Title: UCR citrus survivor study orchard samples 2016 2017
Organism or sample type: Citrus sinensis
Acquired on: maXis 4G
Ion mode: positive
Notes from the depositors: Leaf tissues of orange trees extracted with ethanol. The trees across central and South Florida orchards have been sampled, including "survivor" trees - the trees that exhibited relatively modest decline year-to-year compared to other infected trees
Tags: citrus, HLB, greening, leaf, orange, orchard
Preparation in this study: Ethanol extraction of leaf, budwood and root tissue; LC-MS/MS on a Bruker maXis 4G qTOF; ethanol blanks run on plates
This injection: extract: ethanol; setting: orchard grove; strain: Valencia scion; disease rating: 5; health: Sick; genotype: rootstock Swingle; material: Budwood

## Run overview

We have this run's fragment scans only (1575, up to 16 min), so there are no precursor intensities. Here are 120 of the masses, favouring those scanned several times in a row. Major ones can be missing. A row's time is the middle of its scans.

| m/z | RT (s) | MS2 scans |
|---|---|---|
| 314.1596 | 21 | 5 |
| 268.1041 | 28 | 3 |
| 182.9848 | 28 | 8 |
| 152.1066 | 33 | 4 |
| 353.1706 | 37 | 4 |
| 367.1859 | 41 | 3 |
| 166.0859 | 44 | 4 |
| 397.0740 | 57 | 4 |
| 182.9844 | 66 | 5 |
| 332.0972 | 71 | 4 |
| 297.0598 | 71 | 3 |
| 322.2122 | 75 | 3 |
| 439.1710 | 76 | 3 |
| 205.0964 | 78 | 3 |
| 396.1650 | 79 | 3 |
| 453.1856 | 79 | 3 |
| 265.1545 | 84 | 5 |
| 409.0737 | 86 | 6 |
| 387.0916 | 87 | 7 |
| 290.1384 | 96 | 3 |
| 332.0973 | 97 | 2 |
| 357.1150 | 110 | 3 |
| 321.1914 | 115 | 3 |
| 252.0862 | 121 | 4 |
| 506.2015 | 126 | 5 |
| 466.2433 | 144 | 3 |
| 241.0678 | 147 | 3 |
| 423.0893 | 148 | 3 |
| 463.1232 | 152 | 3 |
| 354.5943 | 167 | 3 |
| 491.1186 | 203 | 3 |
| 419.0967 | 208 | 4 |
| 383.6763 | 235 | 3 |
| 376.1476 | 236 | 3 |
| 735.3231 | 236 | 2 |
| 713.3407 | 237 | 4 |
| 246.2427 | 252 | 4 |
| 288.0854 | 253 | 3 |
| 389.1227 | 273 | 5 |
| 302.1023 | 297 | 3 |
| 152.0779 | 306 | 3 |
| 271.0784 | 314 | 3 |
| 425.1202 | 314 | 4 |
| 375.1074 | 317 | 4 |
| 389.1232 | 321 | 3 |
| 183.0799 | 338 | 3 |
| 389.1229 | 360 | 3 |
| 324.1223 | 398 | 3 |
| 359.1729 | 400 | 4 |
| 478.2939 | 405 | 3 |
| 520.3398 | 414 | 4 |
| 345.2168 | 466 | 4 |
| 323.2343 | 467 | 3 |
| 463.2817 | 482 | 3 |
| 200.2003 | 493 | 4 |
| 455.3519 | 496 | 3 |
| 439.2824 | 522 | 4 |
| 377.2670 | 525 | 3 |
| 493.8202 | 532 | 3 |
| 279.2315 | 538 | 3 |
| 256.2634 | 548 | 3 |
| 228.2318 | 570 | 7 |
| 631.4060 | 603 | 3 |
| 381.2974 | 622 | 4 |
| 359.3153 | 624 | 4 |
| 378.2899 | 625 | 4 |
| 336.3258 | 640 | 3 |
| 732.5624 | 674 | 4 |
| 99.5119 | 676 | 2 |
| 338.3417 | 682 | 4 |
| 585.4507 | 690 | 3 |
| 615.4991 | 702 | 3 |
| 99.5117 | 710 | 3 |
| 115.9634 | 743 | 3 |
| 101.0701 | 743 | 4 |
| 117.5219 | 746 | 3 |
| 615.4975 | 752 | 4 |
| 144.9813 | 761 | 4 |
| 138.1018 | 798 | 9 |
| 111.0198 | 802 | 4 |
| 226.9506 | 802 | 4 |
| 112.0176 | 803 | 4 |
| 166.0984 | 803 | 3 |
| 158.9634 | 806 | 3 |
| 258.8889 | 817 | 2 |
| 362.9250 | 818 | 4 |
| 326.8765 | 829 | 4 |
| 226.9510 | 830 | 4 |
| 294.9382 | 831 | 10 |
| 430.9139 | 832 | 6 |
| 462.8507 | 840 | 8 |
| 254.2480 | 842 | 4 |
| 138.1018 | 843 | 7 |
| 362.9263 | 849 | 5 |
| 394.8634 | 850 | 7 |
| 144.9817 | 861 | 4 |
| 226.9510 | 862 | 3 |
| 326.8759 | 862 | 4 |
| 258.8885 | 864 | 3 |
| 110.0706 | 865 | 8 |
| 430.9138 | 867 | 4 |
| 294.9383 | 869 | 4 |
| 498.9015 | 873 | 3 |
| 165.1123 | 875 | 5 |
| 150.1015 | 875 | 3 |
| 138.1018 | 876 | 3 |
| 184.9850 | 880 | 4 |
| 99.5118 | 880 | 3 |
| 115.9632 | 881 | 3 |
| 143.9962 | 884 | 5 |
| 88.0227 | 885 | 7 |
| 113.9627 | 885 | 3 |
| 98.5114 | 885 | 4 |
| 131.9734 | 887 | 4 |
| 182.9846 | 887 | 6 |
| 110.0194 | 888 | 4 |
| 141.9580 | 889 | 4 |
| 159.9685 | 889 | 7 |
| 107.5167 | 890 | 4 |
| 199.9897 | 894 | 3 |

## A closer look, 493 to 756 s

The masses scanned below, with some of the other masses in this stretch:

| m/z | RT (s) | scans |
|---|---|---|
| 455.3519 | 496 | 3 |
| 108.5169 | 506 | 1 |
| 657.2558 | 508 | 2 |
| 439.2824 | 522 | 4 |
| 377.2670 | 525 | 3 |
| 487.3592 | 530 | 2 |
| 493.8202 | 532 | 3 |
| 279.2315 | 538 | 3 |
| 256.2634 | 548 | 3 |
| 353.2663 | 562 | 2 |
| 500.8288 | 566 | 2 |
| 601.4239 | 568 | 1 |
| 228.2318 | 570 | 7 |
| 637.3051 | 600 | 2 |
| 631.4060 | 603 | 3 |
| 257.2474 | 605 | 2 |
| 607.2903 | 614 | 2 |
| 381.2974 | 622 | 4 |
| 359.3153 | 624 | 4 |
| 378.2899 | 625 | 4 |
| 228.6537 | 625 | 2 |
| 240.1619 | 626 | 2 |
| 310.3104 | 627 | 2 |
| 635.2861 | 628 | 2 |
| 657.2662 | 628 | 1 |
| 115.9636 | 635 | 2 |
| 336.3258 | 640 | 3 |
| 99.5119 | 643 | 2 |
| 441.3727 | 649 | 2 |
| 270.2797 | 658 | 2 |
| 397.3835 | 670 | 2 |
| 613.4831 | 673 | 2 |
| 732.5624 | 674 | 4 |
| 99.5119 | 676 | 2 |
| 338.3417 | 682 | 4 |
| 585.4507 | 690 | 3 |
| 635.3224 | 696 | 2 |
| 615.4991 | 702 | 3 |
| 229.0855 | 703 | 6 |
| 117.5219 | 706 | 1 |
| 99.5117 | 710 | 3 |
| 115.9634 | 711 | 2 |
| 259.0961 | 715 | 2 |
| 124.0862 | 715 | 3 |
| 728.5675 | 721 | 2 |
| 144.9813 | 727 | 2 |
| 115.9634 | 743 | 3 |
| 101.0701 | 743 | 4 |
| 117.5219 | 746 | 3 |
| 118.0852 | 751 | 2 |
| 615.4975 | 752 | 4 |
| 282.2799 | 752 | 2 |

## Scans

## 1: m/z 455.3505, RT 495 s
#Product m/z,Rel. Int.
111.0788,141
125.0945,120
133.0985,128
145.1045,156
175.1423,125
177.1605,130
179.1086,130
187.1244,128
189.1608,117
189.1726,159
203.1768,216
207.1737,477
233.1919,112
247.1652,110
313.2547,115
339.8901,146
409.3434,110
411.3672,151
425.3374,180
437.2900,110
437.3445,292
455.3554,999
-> Ion formula C30H47O3+; adduct and structure open.

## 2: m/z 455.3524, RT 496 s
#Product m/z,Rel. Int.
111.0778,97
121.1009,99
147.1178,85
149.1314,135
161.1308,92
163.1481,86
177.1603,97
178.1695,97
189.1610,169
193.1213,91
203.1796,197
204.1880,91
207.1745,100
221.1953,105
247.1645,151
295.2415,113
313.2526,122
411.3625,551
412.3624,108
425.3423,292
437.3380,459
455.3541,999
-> Ion formula C30H47O3+; adduct and structure open.
Annotated peaks:
  m/z 121.1009 C9H13+
  m/z 147.1178 C11H15+
  m/z 149.1314 C11H17+
  m/z 161.1308 C12H17+
  m/z 163.1481 C12H19+
  m/z 193.1213 C12H17O2+
  m/z 203.1796 C15H23+
  m/z 207.1745 C14H23O+
  m/z 295.2415 C22H31+
  m/z 313.2526 C22H33O+
  m/z 411.3625 C29H47O+
  m/z 425.3423 C29H45O2+
  m/z 437.3380 C30H45O2+
  m/z 455.3541 C30H47O3+ precursor

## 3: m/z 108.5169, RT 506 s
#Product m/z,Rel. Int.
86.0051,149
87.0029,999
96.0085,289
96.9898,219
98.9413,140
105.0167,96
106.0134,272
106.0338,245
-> Unknown.

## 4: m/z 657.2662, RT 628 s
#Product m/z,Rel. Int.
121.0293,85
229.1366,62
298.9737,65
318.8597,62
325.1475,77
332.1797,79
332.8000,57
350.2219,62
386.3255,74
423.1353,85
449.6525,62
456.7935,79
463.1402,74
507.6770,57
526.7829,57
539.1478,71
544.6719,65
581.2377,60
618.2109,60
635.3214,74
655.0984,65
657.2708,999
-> Ion formula C37H38N4NaO6+; adduct and structure open. This ion alone may not settle the call.

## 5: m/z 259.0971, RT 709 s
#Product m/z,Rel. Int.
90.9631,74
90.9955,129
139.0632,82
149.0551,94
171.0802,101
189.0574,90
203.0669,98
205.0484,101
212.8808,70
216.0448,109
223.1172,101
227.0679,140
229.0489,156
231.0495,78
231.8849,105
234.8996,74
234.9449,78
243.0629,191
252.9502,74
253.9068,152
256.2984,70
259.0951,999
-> Tentative composition C15H15O4+.

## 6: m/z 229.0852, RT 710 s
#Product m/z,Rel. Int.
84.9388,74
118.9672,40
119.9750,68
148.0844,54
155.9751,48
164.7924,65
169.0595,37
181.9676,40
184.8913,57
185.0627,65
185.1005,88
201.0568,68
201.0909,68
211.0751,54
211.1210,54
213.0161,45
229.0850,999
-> Ion formula C14H13O3+; adduct and structure open. A better scan would help confirm this.

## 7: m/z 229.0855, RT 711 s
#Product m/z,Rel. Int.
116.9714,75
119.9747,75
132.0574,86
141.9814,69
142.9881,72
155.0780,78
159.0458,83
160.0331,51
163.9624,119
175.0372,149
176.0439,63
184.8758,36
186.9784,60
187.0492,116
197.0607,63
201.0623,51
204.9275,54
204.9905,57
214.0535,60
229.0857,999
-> Ion formula C14H13O3+; adduct and structure open. A better scan would help confirm this.

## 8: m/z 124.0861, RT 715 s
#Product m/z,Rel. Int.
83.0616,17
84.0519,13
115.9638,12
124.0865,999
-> Ion formula C6H10N3+; adduct and structure open. A better scan would help confirm this.

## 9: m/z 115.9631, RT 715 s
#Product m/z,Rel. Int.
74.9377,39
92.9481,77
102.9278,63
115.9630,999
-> Reads as inorganic or metal-containing ion. A better scan would help confirm this.

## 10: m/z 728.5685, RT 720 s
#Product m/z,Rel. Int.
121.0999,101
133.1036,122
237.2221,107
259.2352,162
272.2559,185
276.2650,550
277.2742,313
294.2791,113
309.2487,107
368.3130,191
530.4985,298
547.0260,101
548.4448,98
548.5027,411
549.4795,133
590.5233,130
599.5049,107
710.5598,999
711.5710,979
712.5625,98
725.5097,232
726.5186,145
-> Ion formula C41H78NO9+; adduct and structure open.

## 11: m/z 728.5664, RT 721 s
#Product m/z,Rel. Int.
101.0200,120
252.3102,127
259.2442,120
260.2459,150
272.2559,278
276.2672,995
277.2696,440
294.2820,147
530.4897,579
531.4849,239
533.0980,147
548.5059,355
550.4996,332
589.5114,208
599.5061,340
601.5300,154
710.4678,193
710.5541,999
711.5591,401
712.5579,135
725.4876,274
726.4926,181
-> Ion formula C41H78NO9+; adduct and structure open. Class: Sphingolipids.
Annotated peaks:
  m/z 272.2559 C16H34NO2+
  m/z 276.2672 C19H34N+
  m/z 548.5059 C35H66NO3+
  m/z 550.4996 C38H64NO+
  m/z 599.5061 C39H67O4+
  m/z 710.5541 C41H76NO8+

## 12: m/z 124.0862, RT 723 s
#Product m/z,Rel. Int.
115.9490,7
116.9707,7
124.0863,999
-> Ion formula C6H10N3+; adduct and structure open. A better scan would help confirm this.

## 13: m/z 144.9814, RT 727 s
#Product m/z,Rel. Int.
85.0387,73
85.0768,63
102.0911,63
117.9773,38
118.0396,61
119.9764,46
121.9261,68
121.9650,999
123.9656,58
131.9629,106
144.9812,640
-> Reads as inorganic or metal-containing ion.

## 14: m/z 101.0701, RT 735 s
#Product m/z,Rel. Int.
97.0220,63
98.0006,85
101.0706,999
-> Ion formula C4H9N2O+; adduct and structure open. A better scan would help confirm this.

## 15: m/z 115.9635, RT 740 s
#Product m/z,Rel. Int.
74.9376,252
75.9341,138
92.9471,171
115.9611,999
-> Reads as inorganic or metal-containing ion.

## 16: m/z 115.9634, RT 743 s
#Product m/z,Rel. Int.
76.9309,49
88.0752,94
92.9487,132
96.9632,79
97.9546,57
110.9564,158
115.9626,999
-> Reads as inorganic or metal-containing ion. A better scan would help confirm this.

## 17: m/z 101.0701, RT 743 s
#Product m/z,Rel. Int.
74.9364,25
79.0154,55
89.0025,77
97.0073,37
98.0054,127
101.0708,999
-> Tentative composition C4H9N2O+. A better scan would help confirm this.

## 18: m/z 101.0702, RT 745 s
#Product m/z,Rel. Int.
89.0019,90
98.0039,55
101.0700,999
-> Tentative composition C4H9N2O+. A better scan would help confirm this.

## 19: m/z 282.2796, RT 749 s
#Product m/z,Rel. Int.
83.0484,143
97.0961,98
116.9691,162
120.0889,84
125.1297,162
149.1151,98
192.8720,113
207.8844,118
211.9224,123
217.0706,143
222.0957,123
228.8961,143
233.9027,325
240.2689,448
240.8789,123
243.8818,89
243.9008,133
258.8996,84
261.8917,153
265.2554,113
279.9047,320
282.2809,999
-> Tentative composition C18H36NO+. Much of the strong signal is not assigned to this ion.

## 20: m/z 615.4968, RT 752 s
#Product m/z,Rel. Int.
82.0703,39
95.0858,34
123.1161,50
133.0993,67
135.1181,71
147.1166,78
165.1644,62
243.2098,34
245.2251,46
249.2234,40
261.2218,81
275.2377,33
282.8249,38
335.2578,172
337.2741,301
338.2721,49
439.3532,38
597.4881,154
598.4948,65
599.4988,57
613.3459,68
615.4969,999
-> Likely formula C39H66O5 ([M+H]+, ion C39H67O5+). Class: Glycerolipids.
Annotated peaks:
  m/z 95.0858 C7H11+
  m/z 123.1161 C9H15+
  m/z 147.1166 C11H15+
  m/z 165.1644 C12H21+
  m/z 243.2098 C18H27+
  m/z 245.2251 C18H29+
  m/z 261.2218 C18H29O+
  m/z 275.2377 C19H31O+
  m/z 335.2578 C21H35O3+
  m/z 337.2741 C21H37O3+
  m/z 439.3532 C30H47O2+
  m/z 597.4881 C39H65O4+
  m/z 615.4969 C39H67O5+ precursor

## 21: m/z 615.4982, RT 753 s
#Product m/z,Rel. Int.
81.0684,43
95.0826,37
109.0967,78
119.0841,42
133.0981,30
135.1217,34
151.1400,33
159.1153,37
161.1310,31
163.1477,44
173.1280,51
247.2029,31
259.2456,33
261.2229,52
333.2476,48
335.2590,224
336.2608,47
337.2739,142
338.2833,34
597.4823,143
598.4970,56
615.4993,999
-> Likely formula C39H66O5 ([M+H]+, ion C39H67O5+). Class: Glycerolipids.
Annotated peaks:
  m/z 81.0684 C6H9+
  m/z 119.0841 C9H11+
  m/z 159.1153 C12H15+
  m/z 161.1310 C12H17+
  m/z 163.1477 C12H19+
  m/z 261.2229 C18H29O+
  m/z 335.2590 C21H35O3+
  m/z 337.2739 C21H37O3+
  m/z 597.4823 C39H65O4+
  m/z 615.4993 C39H67O5+ precursor

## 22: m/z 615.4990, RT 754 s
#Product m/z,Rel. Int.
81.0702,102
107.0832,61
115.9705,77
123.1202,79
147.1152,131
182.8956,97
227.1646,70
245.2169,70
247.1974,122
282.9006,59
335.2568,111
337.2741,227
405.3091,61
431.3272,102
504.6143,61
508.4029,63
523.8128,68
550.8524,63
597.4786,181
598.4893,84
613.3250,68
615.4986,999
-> Tentative composition C39H67O5+.

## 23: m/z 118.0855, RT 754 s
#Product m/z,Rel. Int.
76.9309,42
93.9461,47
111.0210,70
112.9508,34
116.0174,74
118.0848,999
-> Tentative composition C5H12NO2+.

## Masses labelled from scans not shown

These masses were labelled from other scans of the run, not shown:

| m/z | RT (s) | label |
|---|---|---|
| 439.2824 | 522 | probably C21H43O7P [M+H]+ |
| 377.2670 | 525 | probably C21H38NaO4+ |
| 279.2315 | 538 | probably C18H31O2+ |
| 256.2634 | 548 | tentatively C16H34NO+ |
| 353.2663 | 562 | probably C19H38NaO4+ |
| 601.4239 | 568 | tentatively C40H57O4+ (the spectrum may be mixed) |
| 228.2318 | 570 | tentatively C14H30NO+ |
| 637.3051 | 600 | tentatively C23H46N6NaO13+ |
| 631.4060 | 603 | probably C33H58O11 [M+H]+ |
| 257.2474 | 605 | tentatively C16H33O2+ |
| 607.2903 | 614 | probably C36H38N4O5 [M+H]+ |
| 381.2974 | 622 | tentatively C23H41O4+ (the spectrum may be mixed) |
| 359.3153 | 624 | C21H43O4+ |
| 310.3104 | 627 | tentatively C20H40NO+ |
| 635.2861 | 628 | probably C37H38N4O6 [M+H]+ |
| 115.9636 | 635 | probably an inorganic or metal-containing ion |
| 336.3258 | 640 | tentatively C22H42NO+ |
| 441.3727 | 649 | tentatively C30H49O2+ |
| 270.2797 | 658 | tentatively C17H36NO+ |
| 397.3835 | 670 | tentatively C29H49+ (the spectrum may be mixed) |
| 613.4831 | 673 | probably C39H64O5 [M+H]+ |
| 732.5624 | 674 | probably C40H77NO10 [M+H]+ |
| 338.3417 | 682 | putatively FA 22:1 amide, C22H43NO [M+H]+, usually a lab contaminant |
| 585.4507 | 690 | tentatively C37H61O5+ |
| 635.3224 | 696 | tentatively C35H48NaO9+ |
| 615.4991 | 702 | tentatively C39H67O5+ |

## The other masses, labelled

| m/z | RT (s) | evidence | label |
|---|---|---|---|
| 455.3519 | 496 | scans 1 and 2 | probably C30H47O3+ |
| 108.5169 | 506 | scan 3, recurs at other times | not assigned (perhaps background, or a peak's tail) |
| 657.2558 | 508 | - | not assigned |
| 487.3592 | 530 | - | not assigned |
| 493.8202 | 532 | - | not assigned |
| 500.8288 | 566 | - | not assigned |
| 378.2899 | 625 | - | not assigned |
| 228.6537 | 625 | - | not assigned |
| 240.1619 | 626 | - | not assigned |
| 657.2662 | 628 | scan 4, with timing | probably [M+Na]+ of the molecule that gives 635.2861 (C37H38N4O6) |
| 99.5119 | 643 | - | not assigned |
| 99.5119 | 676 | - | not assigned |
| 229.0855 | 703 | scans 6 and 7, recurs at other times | probably C14H13O3+ (perhaps background, or a peak's tail) |
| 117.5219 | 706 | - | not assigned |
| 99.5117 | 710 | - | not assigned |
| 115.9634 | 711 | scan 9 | probably an inorganic or metal-containing ion |
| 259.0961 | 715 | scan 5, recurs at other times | tentatively C15H15O4+ (perhaps background, or a peak's tail) |
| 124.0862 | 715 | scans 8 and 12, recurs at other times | probably C6H10N3+ (perhaps background, or a peak's tail) |
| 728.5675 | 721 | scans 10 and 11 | probably C41H78NO9+ |
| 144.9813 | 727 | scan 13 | probably an inorganic or metal-containing ion |
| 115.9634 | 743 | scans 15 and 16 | probably an inorganic or metal-containing ion |
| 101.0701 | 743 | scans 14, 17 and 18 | probably C4H9N2O+ |
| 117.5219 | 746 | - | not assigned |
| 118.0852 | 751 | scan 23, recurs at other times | tentatively C5H12NO2+ (perhaps background, or a peak's tail) |
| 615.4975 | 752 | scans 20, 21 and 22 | probably C39H66O5 [M+H]+ |
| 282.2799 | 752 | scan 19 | tentatively C18H36NO+ (the spectrum may be mixed) |

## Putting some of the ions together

- At 628 s, 2 masses probably come from one molecule, C37H38N4O6: 635.2861 [M+H]+ and 657.2662 [M+Na]+.